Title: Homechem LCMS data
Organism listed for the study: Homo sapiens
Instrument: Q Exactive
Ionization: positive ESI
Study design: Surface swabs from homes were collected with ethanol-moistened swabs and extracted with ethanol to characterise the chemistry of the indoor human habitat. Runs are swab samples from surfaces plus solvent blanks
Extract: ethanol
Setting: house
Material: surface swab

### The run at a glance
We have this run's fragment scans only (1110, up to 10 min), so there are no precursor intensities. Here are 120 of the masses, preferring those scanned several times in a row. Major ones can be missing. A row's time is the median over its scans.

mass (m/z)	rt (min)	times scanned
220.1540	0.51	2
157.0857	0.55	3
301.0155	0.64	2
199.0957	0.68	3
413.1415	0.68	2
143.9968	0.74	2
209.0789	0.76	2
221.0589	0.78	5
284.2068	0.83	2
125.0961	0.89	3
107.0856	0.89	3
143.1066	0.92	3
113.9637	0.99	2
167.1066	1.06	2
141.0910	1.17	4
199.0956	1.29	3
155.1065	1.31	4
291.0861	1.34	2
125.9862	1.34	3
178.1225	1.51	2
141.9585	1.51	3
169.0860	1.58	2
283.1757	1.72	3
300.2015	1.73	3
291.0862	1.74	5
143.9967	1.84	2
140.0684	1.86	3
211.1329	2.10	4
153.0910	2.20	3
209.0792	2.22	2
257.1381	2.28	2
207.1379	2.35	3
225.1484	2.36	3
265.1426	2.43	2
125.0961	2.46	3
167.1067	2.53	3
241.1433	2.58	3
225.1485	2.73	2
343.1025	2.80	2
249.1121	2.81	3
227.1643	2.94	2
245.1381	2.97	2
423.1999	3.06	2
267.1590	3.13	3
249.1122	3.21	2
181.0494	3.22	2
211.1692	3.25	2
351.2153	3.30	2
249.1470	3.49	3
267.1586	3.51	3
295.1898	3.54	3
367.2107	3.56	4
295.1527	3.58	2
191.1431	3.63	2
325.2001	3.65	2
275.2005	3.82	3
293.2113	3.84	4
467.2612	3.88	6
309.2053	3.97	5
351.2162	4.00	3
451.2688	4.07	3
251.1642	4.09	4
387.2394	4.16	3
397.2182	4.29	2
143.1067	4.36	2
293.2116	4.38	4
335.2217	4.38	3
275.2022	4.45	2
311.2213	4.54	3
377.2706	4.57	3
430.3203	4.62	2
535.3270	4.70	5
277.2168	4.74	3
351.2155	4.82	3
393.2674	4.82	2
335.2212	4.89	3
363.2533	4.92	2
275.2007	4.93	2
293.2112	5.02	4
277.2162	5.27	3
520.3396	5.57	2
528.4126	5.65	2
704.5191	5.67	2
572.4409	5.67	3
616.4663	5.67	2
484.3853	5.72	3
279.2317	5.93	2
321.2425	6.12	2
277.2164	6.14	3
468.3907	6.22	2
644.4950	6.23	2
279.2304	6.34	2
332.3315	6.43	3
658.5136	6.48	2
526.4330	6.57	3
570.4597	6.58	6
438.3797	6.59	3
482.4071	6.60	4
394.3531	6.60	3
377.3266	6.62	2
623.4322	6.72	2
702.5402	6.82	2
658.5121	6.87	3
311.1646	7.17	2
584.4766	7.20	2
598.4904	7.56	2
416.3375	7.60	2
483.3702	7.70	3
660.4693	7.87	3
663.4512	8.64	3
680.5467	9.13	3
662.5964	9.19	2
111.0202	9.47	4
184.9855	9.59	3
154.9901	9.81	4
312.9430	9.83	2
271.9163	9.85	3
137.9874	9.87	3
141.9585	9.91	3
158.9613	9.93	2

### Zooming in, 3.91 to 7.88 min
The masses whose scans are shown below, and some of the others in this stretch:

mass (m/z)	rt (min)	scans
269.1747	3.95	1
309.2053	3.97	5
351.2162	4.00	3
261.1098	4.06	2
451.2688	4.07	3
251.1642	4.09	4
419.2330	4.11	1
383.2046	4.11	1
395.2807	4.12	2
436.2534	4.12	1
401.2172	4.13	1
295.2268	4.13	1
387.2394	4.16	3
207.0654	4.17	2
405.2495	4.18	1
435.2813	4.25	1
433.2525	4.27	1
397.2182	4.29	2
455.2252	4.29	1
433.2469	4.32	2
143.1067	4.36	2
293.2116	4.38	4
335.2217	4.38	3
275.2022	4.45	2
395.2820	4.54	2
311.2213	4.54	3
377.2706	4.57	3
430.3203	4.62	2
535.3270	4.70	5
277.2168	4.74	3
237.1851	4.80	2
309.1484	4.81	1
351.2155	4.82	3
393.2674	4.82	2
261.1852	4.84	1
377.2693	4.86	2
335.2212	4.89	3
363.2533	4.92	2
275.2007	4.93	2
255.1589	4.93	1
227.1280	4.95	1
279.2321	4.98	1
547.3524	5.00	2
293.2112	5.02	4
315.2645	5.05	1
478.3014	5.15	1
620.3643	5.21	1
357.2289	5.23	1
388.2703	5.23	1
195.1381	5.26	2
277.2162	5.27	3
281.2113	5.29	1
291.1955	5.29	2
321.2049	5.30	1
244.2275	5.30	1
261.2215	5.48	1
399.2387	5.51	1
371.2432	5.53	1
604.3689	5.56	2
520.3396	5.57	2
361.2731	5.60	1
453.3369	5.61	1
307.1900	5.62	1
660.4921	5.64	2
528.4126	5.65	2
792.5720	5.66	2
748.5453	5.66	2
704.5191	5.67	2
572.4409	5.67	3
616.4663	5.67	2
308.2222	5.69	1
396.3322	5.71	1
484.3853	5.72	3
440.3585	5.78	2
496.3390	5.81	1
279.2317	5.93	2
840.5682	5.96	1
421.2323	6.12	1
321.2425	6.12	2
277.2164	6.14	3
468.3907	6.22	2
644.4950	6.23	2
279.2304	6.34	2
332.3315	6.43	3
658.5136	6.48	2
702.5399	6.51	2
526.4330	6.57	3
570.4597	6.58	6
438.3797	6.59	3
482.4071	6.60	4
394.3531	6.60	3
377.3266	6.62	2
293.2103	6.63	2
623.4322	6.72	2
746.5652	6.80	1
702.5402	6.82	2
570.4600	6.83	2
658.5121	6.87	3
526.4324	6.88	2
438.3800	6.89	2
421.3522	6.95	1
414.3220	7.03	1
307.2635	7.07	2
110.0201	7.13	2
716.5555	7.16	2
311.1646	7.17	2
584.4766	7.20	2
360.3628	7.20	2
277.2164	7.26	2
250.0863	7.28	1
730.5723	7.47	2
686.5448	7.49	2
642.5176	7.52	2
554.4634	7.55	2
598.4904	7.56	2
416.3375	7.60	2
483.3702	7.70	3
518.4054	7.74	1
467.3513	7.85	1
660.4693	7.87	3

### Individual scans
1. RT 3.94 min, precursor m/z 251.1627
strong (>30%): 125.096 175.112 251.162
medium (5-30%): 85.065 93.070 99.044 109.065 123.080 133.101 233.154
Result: Fragments with one fitting formula: 133.101 C10H13+, 125.096 C8H13O+, 123.080 C8H11O+, 109.065 C7H9O+, 99.044 C5H7O2+, 93.070 C7H9+, 85.065 C5H9O+. Formula: undetermined. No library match.

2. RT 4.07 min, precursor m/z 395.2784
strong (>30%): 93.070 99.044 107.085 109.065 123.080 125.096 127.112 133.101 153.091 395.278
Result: Best ion formula, uncertain: C23H39O5+. This scan alone may not settle the call.
Annotated peaks:
  93.070 C7H9+
  99.044 C5H7O2+
  107.085 C8H11+
  109.065 C7H9O+
  123.080 C8H11O+
  125.096 C8H13O+
  127.112 C8H15O+
  133.101 C10H13+
  153.091 C9H13O2+
  395.278 C23H39O5+ (precursor)

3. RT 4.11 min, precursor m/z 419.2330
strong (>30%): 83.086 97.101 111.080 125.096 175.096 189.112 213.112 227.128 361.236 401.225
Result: Fragments with one fitting formula: 125.096 C8H13O+, 111.080 C7H11O+, 97.101 C7H13+, 83.086 C6H11+. Formula: undetermined. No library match.

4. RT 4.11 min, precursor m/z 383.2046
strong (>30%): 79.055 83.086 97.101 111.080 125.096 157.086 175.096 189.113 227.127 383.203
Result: Best ion formula, uncertain: C18H32NaO7+. The call may need more than this one scan.
Possible structures for C18H32O7 [M+Na]+ (probability):
  Tributyl citrate, CCCCOC(=O)CC(O)(CC(=O)OCCCC)C(=O)OCCCC, p=26%
  tris(2-methylpropyl) 2-hydroxypropane-1,2,3-tricarboxylate, CC(C)COC(=O)CC(O)(CC(=O)OCC(C)C)C(=O)OCC(C)C, p=4%
  dibutyl 2-(1-butylperoxyethenyl)-2-hydroxybutanedioate, C=C(OOCCCC)C(O)(CC(=O)OCCCC)C(=O)OCCCC, p=4%
  other, p=66%
Annotated peaks:
  79.055 C6H7+
  83.086 C6H11+
  97.101 C7H13+
  111.080 C7H11O+
  125.096 C8H13O+
  157.086 C8H13O3+
  175.096 C8H15O4+
  189.113 C9H17O4+
  227.127 C12H19O4+
  383.203 C18H32NaO7+ (precursor)

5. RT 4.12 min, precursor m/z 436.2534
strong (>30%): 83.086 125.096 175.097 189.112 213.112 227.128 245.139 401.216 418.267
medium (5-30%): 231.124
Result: Best ion formula, uncertain: C20H38NO9+.
Annotated peaks:
  83.086 C6H11+
  125.096 C8H13O+
  175.097 C8H15O4+
  189.112 C9H17O4+
  213.112 C11H17O4+
  227.128 C12H19O4+
  401.216 C20H33O8+ (loss of H2O + NH3)

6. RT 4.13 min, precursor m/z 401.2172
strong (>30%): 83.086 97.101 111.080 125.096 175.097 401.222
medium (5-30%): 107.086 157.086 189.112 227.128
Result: Best ion formula, uncertain: C20H33O8+.
Annotated peaks:
  83.086 C6H11+
  97.101 C7H13+
  107.086 C8H11+
  111.080 C7H11O+
  125.096 C8H13O+
  157.086 C8H13O3+
  175.097 C8H15O4+
  189.112 C9H17O4+
  227.128 C12H19O4+
  401.222 C20H33O8+ (precursor)

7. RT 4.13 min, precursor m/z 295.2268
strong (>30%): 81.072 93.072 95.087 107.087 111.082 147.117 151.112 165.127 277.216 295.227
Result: Composition C18H31O3+; not identified further. This scan alone may not settle the call. Much of the strong signal is not assigned to this ion.

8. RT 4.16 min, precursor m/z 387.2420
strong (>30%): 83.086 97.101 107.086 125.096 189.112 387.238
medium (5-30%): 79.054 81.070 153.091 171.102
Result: Fragments with one fitting formula: 171.102 C9H15O3+, 125.096 C8H13O+, 107.086 C8H11+, 97.101 C7H13+, 83.086 C6H11+, 81.070 C6H9+, 79.054 C6H7+. Formula: undetermined. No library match.

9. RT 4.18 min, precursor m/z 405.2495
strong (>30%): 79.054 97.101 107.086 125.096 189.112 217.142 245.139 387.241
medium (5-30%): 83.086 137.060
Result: Best ion formula, uncertain: C20H37O8+.
Annotated peaks:
  79.054 C6H7+
  83.086 C6H11+
  97.101 C7H13+
  107.086 C8H11+
  125.096 C8H13O+
  137.060 C8H9O2+
  189.112 C9H17O4+
  245.139 C12H21O5+

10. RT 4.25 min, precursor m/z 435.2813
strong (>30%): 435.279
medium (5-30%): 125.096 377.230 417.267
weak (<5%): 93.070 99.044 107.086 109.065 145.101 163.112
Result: Fragments with one fitting formula: 163.112 C11H15O+, 145.101 C11H13+, 125.096 C8H13O+, 109.065 C7H9O+, 107.086 C8H11+, 99.044 C5H7O2+, 93.070 C7H9+. Formula: undetermined. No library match.

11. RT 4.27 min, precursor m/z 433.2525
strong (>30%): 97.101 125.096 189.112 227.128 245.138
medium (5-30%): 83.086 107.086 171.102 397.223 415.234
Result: Probably not a sample metabolite as such: magnesium adduct ion, MgC18H39N3O5S+.

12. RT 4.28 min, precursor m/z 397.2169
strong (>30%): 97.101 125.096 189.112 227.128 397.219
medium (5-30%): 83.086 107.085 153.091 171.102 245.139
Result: Tentative formulas, best first: C18H38O5PS+, score 0.83. If right, neutral C18H37O5PS, [M+H]+. Under C18H38O5PS+: assigned product ions: 153.091 C9H13O2+, 125.096 C8H13O+, 107.085 C8H11+, 97.101 C7H13+, 83.086 C6H11+. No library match.

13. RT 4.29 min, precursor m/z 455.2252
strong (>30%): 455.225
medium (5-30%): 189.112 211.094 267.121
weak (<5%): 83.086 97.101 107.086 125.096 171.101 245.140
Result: Best ion formula, uncertain: C21H36NaO9+.
Annotated peaks:
  83.086 C6H11+
  97.101 C7H13+
  107.086 C8H11+
  125.096 C8H13O+
  171.101 C9H15O3+
  189.112 C9H17O4+
  211.094 C9H16NaO4+
  267.121 C12H20NaO5+
  455.225 C21H36NaO9+ (precursor)

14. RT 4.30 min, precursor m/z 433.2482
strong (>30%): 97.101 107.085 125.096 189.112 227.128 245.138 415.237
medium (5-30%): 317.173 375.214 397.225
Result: Probably not a sample metabolite as such: magnesium adduct ion, MgC18H39N3O5S+.

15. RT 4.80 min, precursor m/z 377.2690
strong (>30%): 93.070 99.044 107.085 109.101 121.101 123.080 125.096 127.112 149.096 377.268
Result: Best ion formula, uncertain: C23H37O4+. This ion alone may not settle the call.
Annotated peaks:
  93.070 C7H9+
  99.044 C5H7O2+
  107.085 C8H11+
  109.101 C8H13+
  121.101 C9H13+
  123.080 C8H11O+
  125.096 C8H13O+
  127.112 C8H15O+
  149.096 C10H13O+
  377.268 C23H37O4+ (precursor)

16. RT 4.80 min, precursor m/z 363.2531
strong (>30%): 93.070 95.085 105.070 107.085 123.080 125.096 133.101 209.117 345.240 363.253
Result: Composition C22H35O4+; not identified further.
Annotated peaks:
  93.070 C7H9+
  95.085 C7H11+
  105.070 C8H9+
  107.085 C8H11+
  123.080 C8H11O+
  125.096 C8H13O+
  133.101 C10H13+
  209.117 C12H17O3+
  363.253 C22H35O4+ (precursor)

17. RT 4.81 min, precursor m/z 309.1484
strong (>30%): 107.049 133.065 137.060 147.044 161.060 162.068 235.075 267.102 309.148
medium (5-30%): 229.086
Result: Composition C20H21O3+; not identified further.
Annotated peaks:
  107.049 C7H7O+
  133.065 C9H9O+
  137.060 C8H9O2+
  147.044 C9H7O2+
  161.060 C10H9O2+
  162.068 C10H10O2+•
  229.086 C14H13O3+ (loss of C6H8)
  235.075 C16H11O2+ (loss of C4H10O)
  267.102 C17H15O3+ (loss of C3H6)
  309.148 C20H21O3+ (precursor)

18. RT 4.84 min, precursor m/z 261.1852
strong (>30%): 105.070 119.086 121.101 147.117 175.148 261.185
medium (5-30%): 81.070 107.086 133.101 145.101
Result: Composition C17H25O2+; not identified further.
Annotated peaks:
  81.070 C6H9+
  105.070 C8H9+
  107.086 C8H11+
  119.086 C9H11+
  121.101 C9H13+
  133.101 C10H13+
  145.101 C11H13+
  147.117 C11H15+
  175.148 C13H19+ (loss of C4H6O2)
  261.185 C17H25O2+ (precursor)

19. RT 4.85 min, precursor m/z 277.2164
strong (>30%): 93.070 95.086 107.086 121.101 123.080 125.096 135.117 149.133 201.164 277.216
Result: Composition C18H29O2+; not identified further. Likely class: Prenol lipids.
Annotated peaks:
  93.070 C7H9+
  95.086 C7H11+
  107.086 C8H11+
  121.101 C9H13+
  123.080 C8H11O+
  125.096 C8H13O+
  135.117 C10H15+
  149.133 C11H17+
  201.164 C15H21+ (loss of C3H8O2)
  277.216 C18H29O2+ (precursor)

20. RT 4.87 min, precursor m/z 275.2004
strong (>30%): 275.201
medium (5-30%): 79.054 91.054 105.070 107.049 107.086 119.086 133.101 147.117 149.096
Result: Composition C18H27O2+; not identified further.
Annotated peaks:
  79.054 C6H7+
  91.054 C7H7+
  105.070 C8H9+
  107.049 C7H7O+
  107.086 C8H11+
  119.086 C9H11+
  133.101 C10H13+
  147.117 C11H15+
  149.096 C10H13O+
  275.201 C18H27O2+ (precursor)

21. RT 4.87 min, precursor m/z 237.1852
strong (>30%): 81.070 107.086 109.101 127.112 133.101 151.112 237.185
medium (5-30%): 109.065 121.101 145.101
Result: C15H25O2+; most likely C15H24O2 as [M+H]+. No structure assigned.
Annotated peaks:
  81.070 C6H9+
  107.086 C8H11+
  109.065 C7H9O+
  109.101 C8H13+
  121.101 C9H13+
  127.112 C8H15O+
  133.101 C10H13+
  151.112 C10H15O+ (loss of C5H10O)
  237.185 C15H25O2+ (precursor)

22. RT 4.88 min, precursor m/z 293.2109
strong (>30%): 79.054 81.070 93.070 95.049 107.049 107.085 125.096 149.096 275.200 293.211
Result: Composition C18H29O3+; not identified further.
Annotated peaks:
  79.054 C6H7+
  81.070 C6H9+
  93.070 C7H9+
  95.049 C6H7O+
  107.049 C7H7O+
  107.085 C8H11+
  125.096 C8H13O+
  149.096 C10H13O+
  275.200 C18H27O2+ (loss of H2O)
  293.211 C18H29O3+ (precursor)

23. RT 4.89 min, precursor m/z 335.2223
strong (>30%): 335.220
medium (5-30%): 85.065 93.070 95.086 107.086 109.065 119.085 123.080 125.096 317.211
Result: Composition C20H31O4+; not identified further.
Annotated peaks:
  85.065 C5H9O+
  93.070 C7H9+
  95.086 C7H11+
  107.086 C8H11+
  109.065 C7H9O+
  119.085 C9H11+
  123.080 C8H11O+
  125.096 C8H13O+
  317.211 C20H29O3+ (loss of H2O)
  335.220 C20H31O4+ (precursor)

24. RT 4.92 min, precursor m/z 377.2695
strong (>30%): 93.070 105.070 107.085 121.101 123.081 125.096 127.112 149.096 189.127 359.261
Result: Composition C23H37O4+; not identified further. This ion alone may not settle the call.
Annotated peaks:
  93.070 C7H9+
  105.070 C8H9+
  107.085 C8H11+
  121.101 C9H13+
  123.081 C8H11O+
  125.096 C8H13O+
  127.112 C8H15O+
  149.096 C10H13O+
  189.127 C13H17O+

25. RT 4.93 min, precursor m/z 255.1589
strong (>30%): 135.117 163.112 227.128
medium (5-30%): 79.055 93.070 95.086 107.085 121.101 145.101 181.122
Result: C14H23O4+; most likely C14H22O4 as [M+H]+. No structure assigned.
Annotated peaks:
  79.055 C6H7+
  93.070 C7H9+
  95.086 C7H11+
  107.085 C8H11+
  121.101 C9H13+
  135.117 C10H15+
  145.101 C11H13+
  163.112 C11H15O+ (loss of C3H8O3)
  181.122 C11H17O2+ (loss of C3H6O2)
  227.128 C12H19O4+ (loss of C2H4)

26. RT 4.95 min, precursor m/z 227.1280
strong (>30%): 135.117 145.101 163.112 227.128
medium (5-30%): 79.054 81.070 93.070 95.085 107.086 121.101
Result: Composition C12H19O4+; not identified further.
Annotated peaks:
  79.054 C6H7+
  81.070 C6H9+
  93.070 C7H9+
  95.085 C7H11+
  107.086 C8H11+
  121.101 C9H13+
  135.117 C10H15+ (loss of C2H4O4)
  145.101 C11H13+
  163.112 C11H15O+ (loss of CH2O2 + H2O)
  227.128 C12H19O4+ (precursor)

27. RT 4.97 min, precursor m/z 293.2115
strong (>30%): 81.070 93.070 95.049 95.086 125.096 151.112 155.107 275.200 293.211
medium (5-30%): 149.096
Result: Composition C18H29O3+; not identified further.
Annotated peaks:
  81.070 C6H9+
  93.070 C7H9+
  95.049 C6H7O+
  95.086 C7H11+
  125.096 C8H13O+
  149.096 C10H13O+
  151.112 C10H15O+
  155.107 C9H15O2+
  275.200 C18H27O2+ (loss of H2O)
  293.211 C18H29O3+ (precursor)

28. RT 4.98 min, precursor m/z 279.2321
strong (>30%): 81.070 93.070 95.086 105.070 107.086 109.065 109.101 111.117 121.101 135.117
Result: Composition C18H31O2+; not identified further.
Annotated peaks:
  81.070 C6H9+
  93.070 C7H9+
  95.086 C7H11+
  105.070 C8H9+
  107.086 C8H11+
  109.065 C7H9O+
  109.101 C8H13+
  111.117 C8H15+
  121.101 C9H13+
  135.117 C10H15+

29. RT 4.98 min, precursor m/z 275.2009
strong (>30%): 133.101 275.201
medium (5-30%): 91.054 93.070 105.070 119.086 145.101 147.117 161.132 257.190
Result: Composition C18H27O2+; not identified further.
Annotated peaks:
  91.054 C7H7+
  93.070 C7H9+
  105.070 C8H9+
  119.086 C9H11+
  133.101 C10H13+
  145.101 C11H13+
  147.117 C11H15+
  161.132 C12H17+
  257.190 C18H25O+ (loss of H2O)
  275.201 C18H27O2+ (precursor)

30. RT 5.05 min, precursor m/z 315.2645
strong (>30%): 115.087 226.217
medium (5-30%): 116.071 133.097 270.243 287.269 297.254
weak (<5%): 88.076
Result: C17H35N2O3+; most likely C17H34N2O3 as [M+H]+. No structure assigned.
Annotated peaks:
  115.087 C5H11N2O+
  116.071 C5H10NO2+
  133.097 C5H13N2O2+
  226.217 C14H28NO+ (loss of C3H7NO2)
  270.243 C16H32NO2+ (loss of CH3NO)
  287.269 C16H35N2O2+ (loss of CO)
  297.254 C17H33N2O2+ (loss of H2O)

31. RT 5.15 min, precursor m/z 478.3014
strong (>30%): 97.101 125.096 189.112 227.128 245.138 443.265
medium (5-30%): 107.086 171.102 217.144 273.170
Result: C23H44NO9+; most likely C23H40O9 as [M+NH4]+. No structure assigned.
Possible structures for C23H40O9 [M+NH4]+ (probability):
  CCOC(=O)CCCCCCCC(=O)OCC(O)COC(=O)CCCCCCCC(=O)O (in silico), p=8%
  CCOC(=O)CCCCCCCC(=O)OCC(CO)OC(=O)CCCCCCCC(=O)O (in silico), p=6%
  CCOC(=O)CCCCCCCC(=O)OC(CO)COC(=O)CCCCCCCC(=O)O (in silico), p=3%
  other, p=83%
Annotated peaks:
  97.101 C7H13+
  107.086 C8H11+
  125.096 C8H13O+
  171.102 C9H15O3+
  189.112 C9H17O4+
  217.144 C11H21O4+
  227.128 C12H19O4+
  245.138 C12H21O5+
  273.170 C14H25O5+
  443.265 C23H39O8+ (loss of H2O + NH3)

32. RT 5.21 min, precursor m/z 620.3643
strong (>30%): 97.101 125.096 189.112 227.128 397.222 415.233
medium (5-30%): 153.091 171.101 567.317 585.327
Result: Best ion formula, uncertain: C30H54NO12+.
Annotated peaks:
  97.101 C7H13+
  125.096 C8H13O+
  153.091 C9H13O2+
  171.101 C9H15O3+
  189.112 C9H17O4+
  227.128 C12H19O4+
  397.222 C21H33O7+
  415.233 C21H35O8+
  567.317 C30H47O10+ (loss of 2 H2O + NH3)
  585.327 C30H49O11+ (loss of H2O + NH3)

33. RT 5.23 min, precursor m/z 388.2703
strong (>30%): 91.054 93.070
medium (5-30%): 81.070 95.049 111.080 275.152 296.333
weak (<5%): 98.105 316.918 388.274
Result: Composition C20H38NO6+; not identified further.
Annotated peaks:
  81.070 C6H9+
  91.054 C7H7+
  93.070 C7H9+
  95.049 C6H7O+
  111.080 C7H11O+

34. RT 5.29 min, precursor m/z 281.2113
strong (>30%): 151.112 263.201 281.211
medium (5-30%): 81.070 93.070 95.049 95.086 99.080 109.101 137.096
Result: Level 3: related to the [M+H]+ ion of 8-[3-oxo-2-[(E)-pent-2-enyl]cyclopenten-1-yl]octanoic acid, CCC=CCC1=C(CCCCCCCC(=O)O)CCC1=O, with -C (-12.0000 Da). Likely C17H28O3, observed as [M+H]+. The formula is firmer than the structure.
Annotated peaks:
  81.070 C6H9+
  93.070 C7H9+
  95.049 C6H7O+
  95.086 C7H11+
  109.101 C8H13+
  137.096 C9H13O+
  151.112 C10H15O+
  263.201 C17H27O2+ (loss of H2O)
  281.211 C17H29O3+ (precursor)

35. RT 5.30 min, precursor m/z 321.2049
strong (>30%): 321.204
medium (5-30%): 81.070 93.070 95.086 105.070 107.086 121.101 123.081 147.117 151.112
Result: Composition C19H29O4+; not identified further.
Annotated peaks:
  81.070 C6H9+
  93.070 C7H9+
  95.086 C7H11+
  105.070 C8H9+
  107.086 C8H11+
  121.101 C9H13+
  123.081 C8H11O+
  147.117 C11H15+
  151.112 C10H15O+
  321.204 C19H29O4+ (precursor)

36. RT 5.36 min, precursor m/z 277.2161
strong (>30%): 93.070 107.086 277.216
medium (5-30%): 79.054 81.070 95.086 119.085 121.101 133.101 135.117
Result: Composition C18H29O2+; not identified further.
Annotated peaks:
  79.054 C6H7+
  81.070 C6H9+
  93.070 C7H9+
  95.086 C7H11+
  107.086 C8H11+
  119.085 C9H11+
  121.101 C9H13+
  133.101 C10H13+
  135.117 C10H15+
  277.216 C18H29O2+ (precursor)

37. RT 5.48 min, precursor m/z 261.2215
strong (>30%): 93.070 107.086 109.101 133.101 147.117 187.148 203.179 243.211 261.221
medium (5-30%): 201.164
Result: Composition C18H29O+; not identified further.
Annotated peaks:
  93.070 C7H9+
  107.086 C8H11+
  109.101 C8H13+
  133.101 C10H13+
  147.117 C11H15+
  187.148 C14H19+ (loss of C4H10O)
  201.164 C15H21+ (loss of C3H8O)
  203.179 C15H23+ (loss of C3H6O)
  243.211 C18H27+ (loss of H2O)
  261.221 C18H29O+ (precursor)

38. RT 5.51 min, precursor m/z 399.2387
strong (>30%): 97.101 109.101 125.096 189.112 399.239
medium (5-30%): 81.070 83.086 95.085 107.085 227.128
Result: Composition C21H35O7+; not identified further. May be an in-source fragment.
Annotated peaks:
  81.070 C6H9+
  83.086 C6H11+
  95.085 C7H11+
  97.101 C7H13+
  107.085 C8H11+
  109.101 C8H13+
  125.096 C8H13O+
  189.112 C9H17O4+
  227.128 C12H19O4+
  399.239 C21H35O7+ (precursor)

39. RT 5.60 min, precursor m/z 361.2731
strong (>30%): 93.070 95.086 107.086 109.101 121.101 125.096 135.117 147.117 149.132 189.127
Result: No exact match. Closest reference: FA 18:4 ethyl ester ([M+H]+ 305.2475), shifted by +56.0262 (+C3H4O). Likely C23H36O3, observed as [M+H]+. The formula is firmer than the structure.
Annotated peaks:
  93.070 C7H9+
  95.086 C7H11+
  107.086 C8H11+
  109.101 C8H13+
  121.101 C9H13+
  125.096 C8H13O+
  135.117 C10H15+
  147.117 C11H15+
  149.132 C11H17+
  189.127 C13H17O+

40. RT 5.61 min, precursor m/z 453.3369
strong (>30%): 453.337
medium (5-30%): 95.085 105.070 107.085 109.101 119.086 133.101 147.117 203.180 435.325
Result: Composition C30H45O3+; not identified further.
Annotated peaks:
  95.085 C7H11+
  105.070 C8H9+
  107.085 C8H11+
  109.101 C8H13+
  119.086 C9H11+
  133.101 C10H13+
  147.117 C11H15+
  203.180 C15H23+
  435.325 C30H43O2+ (loss of H2O)
  453.337 C30H45O3+ (precursor)

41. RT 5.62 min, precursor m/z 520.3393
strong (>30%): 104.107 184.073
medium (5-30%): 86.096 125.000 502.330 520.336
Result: Lipid: LPC 18:2 (C26H50NO7P, [M+H]+).
Annotated peaks:
  86.096 C5H12N+
  104.107 C5H14NO+
  125.000 C2H6O4P+
  184.073 C5H15NO4P+
  502.330 C26H49NO6P+ (loss of H2O)
  520.336 C26H51NO7P+ (precursor)

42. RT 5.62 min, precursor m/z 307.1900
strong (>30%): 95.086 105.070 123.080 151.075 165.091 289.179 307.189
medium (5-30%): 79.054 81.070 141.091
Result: Composition C18H27O4+; not identified further.
Annotated peaks:
  79.054 C6H7+
  81.070 C6H9+
  95.086 C7H11+
  105.070 C8H9+
  123.080 C8H11O+
  141.091 C8H13O2+
  151.075 C9H11O2+
  165.091 C10H13O2+
  289.179 C18H25O3+ (loss of H2O)
  307.189 C18H27O4+ (precursor)

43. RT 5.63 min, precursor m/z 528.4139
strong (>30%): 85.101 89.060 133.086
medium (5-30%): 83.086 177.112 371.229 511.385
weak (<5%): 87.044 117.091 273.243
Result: C26H58NO9+; most likely C26H54O9 as [M+NH4]+. No structure assigned. Likely class: Organooxygen compounds.
Possible structures for C26H54O9 [M+NH4]+ (probability):
  CCCCCCCCCCOCCOCCOCCOCCOCCOCCOCCOCCO, p=46%
  CC(C)CCCCCCCOCCOCCOCCOCCOCCOCCOCCOCCO, p=5%
  other, p=49%
Annotated peaks:
  83.086 C6H11+
  85.101 C6H13+
  89.060 C4H9O2+
  117.091 C6H13O2+
  133.086 C6H13O3+
  177.112 C8H17O4+
  371.229 C16H35O9+
  511.385 C26H55O9+ (loss of NH3)

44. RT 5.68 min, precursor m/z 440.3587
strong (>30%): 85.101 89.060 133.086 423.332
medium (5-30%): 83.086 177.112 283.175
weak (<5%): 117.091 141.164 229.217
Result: C22H50NO7+; most likely C22H46O7 as [M+NH4]+. No structure assigned.
Possible structures for C22H46O7 [M+NH4]+ (probability):
  CCCCCCCCCCOCCOCCOCCOCCOCCOCCO, p=45%
  CC(C)CCCCCCCOCCOCCOCCOCCOCCOCCO, p=6%
  other, p=49%
Annotated peaks:
  83.086 C6H11+
  85.101 C6H13+
  89.060 C4H9O2+
  133.086 C6H13O3+
  177.112 C8H17O4+
  229.217 C14H29O2+
  283.175 C12H27O7+
  423.332 C22H47O7+ (loss of NH3)

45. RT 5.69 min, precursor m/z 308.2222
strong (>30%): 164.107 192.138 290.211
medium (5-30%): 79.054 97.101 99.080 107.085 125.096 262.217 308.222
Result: C18H30NO3+; most likely C18H29NO3 as [M+H]+. No structure assigned.
Possible structures for C18H29NO3 [M+H]+ (probability):
  CCCCCc1ccc(C(=O)CCCCCCCC(=O)O)[nH]1 (in silico), p=19%
  other, p=81%
Annotated peaks:
  79.054 C6H7+
  97.101 C7H13+
  99.080 C6H11O+
  107.085 C8H11+
  125.096 C8H13O+
  164.107 C10H14NO+
  192.138 C12H18NO+
  262.217 C17H28NO+ (loss of CH2O2)
  290.211 C18H28NO2+ (loss of H2O)
  308.222 C18H30NO3+ (precursor)

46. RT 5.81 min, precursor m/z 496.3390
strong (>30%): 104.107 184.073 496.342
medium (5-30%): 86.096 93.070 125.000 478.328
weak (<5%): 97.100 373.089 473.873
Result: LPC 16:0, C24H50NO7P, [M+H]+; lysophosphatidylcholine by its class-specific fragments. The spectrum gives chain length, not branching or attachment site.
Annotated peaks:
  86.096 C5H12N+
  93.070 C7H9+
  104.107 C5H14NO+
  125.000 C2H6O4P+
  184.073 C5H15NO4P+
  478.328 C24H49NO6P+ (loss of H2O)
  496.342 C24H51NO7P+ (precursor)

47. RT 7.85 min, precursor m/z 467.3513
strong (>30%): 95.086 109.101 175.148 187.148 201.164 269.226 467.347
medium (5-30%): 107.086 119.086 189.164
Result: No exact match. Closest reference: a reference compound, CC(=CCCC(C)C1CCC2(C)C3=CCC4C(C)(C)C(=O)CCC4(C)C3CCC12C)C(=O)O ([M+H-H2O]+ 437.3414), shifted by +30.0106 (+CH2O). That gives C31H47O3+. The scaffold is a hypothesis.
Annotated peaks:
  95.086 C7H11+
  107.086 C8H11+
  109.101 C8H13+
  119.086 C9H11+
  175.148 C13H19+
  187.148 C14H19+
  189.164 C14H21+
  201.164 C15H21+
  467.347 C31H47O3+ (precursor)

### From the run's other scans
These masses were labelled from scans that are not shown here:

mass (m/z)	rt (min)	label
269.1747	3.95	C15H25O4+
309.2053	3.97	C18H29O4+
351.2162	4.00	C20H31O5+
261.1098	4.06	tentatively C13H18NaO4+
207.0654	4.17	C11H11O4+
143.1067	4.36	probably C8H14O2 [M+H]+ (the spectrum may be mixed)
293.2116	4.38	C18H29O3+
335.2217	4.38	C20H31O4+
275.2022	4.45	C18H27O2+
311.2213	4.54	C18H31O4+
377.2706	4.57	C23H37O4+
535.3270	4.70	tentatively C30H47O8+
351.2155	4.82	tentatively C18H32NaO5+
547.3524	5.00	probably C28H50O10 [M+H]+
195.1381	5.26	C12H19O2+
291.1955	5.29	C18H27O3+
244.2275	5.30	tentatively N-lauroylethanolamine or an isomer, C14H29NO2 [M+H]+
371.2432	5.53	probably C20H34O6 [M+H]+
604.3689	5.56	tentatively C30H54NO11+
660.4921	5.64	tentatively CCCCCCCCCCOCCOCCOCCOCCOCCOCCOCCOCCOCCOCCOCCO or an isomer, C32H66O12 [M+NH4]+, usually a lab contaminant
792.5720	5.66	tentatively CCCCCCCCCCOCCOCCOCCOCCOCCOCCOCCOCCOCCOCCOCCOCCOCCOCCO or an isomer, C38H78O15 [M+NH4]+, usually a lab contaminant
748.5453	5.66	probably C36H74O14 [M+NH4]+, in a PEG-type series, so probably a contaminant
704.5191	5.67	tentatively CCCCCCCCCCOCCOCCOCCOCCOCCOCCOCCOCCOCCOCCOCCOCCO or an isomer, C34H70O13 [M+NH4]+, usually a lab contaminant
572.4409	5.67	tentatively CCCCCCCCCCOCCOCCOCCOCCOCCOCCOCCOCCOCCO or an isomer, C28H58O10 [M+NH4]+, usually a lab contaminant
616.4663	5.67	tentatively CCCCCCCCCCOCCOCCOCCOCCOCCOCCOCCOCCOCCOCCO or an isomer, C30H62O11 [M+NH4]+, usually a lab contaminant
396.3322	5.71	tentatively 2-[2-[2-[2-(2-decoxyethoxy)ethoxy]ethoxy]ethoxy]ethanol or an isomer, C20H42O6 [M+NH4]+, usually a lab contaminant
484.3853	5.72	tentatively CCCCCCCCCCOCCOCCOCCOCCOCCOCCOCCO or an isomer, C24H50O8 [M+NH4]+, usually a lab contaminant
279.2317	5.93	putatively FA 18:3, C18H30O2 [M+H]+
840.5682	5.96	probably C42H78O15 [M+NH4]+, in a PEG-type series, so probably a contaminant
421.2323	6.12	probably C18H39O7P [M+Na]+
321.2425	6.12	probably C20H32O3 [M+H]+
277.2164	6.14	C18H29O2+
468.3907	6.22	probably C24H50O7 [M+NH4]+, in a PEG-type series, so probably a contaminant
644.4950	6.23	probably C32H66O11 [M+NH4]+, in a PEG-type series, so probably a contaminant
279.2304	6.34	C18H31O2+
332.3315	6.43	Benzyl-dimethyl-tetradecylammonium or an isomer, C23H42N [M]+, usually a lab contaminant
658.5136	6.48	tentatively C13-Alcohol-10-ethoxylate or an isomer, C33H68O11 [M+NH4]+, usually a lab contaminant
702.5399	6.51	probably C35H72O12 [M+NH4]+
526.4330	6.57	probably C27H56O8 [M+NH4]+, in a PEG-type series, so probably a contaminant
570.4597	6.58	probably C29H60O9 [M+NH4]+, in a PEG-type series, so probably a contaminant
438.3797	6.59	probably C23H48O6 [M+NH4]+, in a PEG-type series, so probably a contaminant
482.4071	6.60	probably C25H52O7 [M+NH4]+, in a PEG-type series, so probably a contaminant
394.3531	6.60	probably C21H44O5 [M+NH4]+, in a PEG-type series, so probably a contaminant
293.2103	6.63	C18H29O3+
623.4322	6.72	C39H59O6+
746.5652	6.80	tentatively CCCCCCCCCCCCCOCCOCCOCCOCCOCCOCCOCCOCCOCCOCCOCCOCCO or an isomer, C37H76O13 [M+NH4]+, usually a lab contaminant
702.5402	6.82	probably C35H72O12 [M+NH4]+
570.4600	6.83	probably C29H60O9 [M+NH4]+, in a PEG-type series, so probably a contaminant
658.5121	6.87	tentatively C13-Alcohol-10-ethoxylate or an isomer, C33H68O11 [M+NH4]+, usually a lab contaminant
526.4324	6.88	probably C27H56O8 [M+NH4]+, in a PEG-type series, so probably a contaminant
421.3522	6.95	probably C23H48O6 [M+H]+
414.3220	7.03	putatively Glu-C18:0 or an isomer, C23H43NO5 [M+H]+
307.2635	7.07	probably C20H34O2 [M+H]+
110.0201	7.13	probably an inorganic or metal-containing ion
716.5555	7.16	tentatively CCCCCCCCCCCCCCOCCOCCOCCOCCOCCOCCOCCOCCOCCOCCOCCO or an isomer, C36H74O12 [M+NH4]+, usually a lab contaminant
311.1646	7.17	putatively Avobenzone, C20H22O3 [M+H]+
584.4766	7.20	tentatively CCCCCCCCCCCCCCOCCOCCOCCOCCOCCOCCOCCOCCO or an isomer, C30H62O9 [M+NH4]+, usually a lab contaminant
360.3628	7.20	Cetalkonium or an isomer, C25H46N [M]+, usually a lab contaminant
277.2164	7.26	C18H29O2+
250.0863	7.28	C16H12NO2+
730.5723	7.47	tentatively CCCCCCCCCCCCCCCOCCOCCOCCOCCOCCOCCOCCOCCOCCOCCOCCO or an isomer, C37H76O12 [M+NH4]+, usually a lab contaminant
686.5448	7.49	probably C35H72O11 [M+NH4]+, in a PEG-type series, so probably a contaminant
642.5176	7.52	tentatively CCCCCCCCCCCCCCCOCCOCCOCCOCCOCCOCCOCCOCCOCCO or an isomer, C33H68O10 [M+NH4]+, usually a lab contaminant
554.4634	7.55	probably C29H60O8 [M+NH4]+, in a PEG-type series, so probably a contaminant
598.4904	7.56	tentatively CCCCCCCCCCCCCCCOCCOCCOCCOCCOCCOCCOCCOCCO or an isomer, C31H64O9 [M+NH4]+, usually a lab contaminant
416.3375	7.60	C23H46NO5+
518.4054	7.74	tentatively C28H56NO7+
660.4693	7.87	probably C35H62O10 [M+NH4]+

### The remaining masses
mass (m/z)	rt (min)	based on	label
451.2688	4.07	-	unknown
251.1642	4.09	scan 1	unknown
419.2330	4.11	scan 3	unknown
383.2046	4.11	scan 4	tentatively C18H32NaO7+
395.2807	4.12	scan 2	tentatively C23H39O5+
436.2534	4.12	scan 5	tentatively C20H38NO9+
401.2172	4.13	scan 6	tentatively C20H33O8+
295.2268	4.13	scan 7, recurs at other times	probably C18H31O3+ (the spectrum may be mixed) (perhaps background, or a peak's tail)
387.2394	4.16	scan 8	unknown
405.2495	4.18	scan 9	tentatively C20H37O8+
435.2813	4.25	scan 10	unknown
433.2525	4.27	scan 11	probably a magnesium adduct ion
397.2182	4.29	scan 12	unknown
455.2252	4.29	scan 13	tentatively C21H36NaO9+
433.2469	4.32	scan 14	probably a magnesium adduct ion
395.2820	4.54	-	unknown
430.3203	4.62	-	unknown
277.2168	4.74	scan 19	C18H29O2+
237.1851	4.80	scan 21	probably C15H24O2 [M+H]+
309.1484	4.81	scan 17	C20H21O3+
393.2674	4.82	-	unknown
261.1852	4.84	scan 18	C17H25O2+
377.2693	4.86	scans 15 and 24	tentatively C23H37O4+
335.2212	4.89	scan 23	C20H31O4+
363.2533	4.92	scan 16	C22H35O4+
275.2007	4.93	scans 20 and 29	C18H27O2+
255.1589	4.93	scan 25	probably C14H22O4 [M+H]+
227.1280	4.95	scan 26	C12H19O4+
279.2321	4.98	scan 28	C18H31O2+
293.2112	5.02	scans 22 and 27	C18H29O3+
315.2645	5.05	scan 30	probably C17H34N2O3 [M+H]+
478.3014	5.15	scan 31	probably C23H40O9 [M+NH4]+
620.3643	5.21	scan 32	tentatively C30H54NO12+
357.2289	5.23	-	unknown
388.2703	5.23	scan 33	C20H38NO6+
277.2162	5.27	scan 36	C18H29O2+
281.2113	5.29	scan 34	probably C17H28O3 [M+H]+
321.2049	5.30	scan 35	C19H29O4+
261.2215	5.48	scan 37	C18H29O+
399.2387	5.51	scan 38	C21H35O7+
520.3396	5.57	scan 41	LPC 18:2, C26H50NO7P [M+H]+
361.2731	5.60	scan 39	probably C23H36O3 [M+H]+
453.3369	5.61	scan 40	C30H45O3+
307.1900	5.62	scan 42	C18H27O4+
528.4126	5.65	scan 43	probably C26H54O9 [M+NH4]+, in a PEG-type series, so probably a contaminant
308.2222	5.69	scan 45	probably C18H29NO3 [M+H]+
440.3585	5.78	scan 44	probably C22H46O7 [M+NH4]+, in a PEG-type series, so probably a contaminant
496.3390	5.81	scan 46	LPC 16:0, C24H50NO7P [M+H]+
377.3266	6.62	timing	probably [M+H]+ of the molecule that gives 394.3531 (C21H44O5), in a PEG-type series, so probably a contaminant
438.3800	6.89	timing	probably [M+NH4]+ of the molecule that gives 421.3522 (C23H48O6)
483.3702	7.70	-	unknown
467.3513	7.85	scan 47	C31H47O3+

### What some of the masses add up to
- At 6.60 min, 2 masses probably come from one molecule, C21H44O5, in a PEG-type series, so probably a contaminant: 394.3531 [M+NH4]+ and 377.3266 [M+H]+.
- At 6.95 min, 2 masses probably come from one molecule, C23H48O6: 421.3522 [M+H]+ and 438.3800 [M+NH4]+.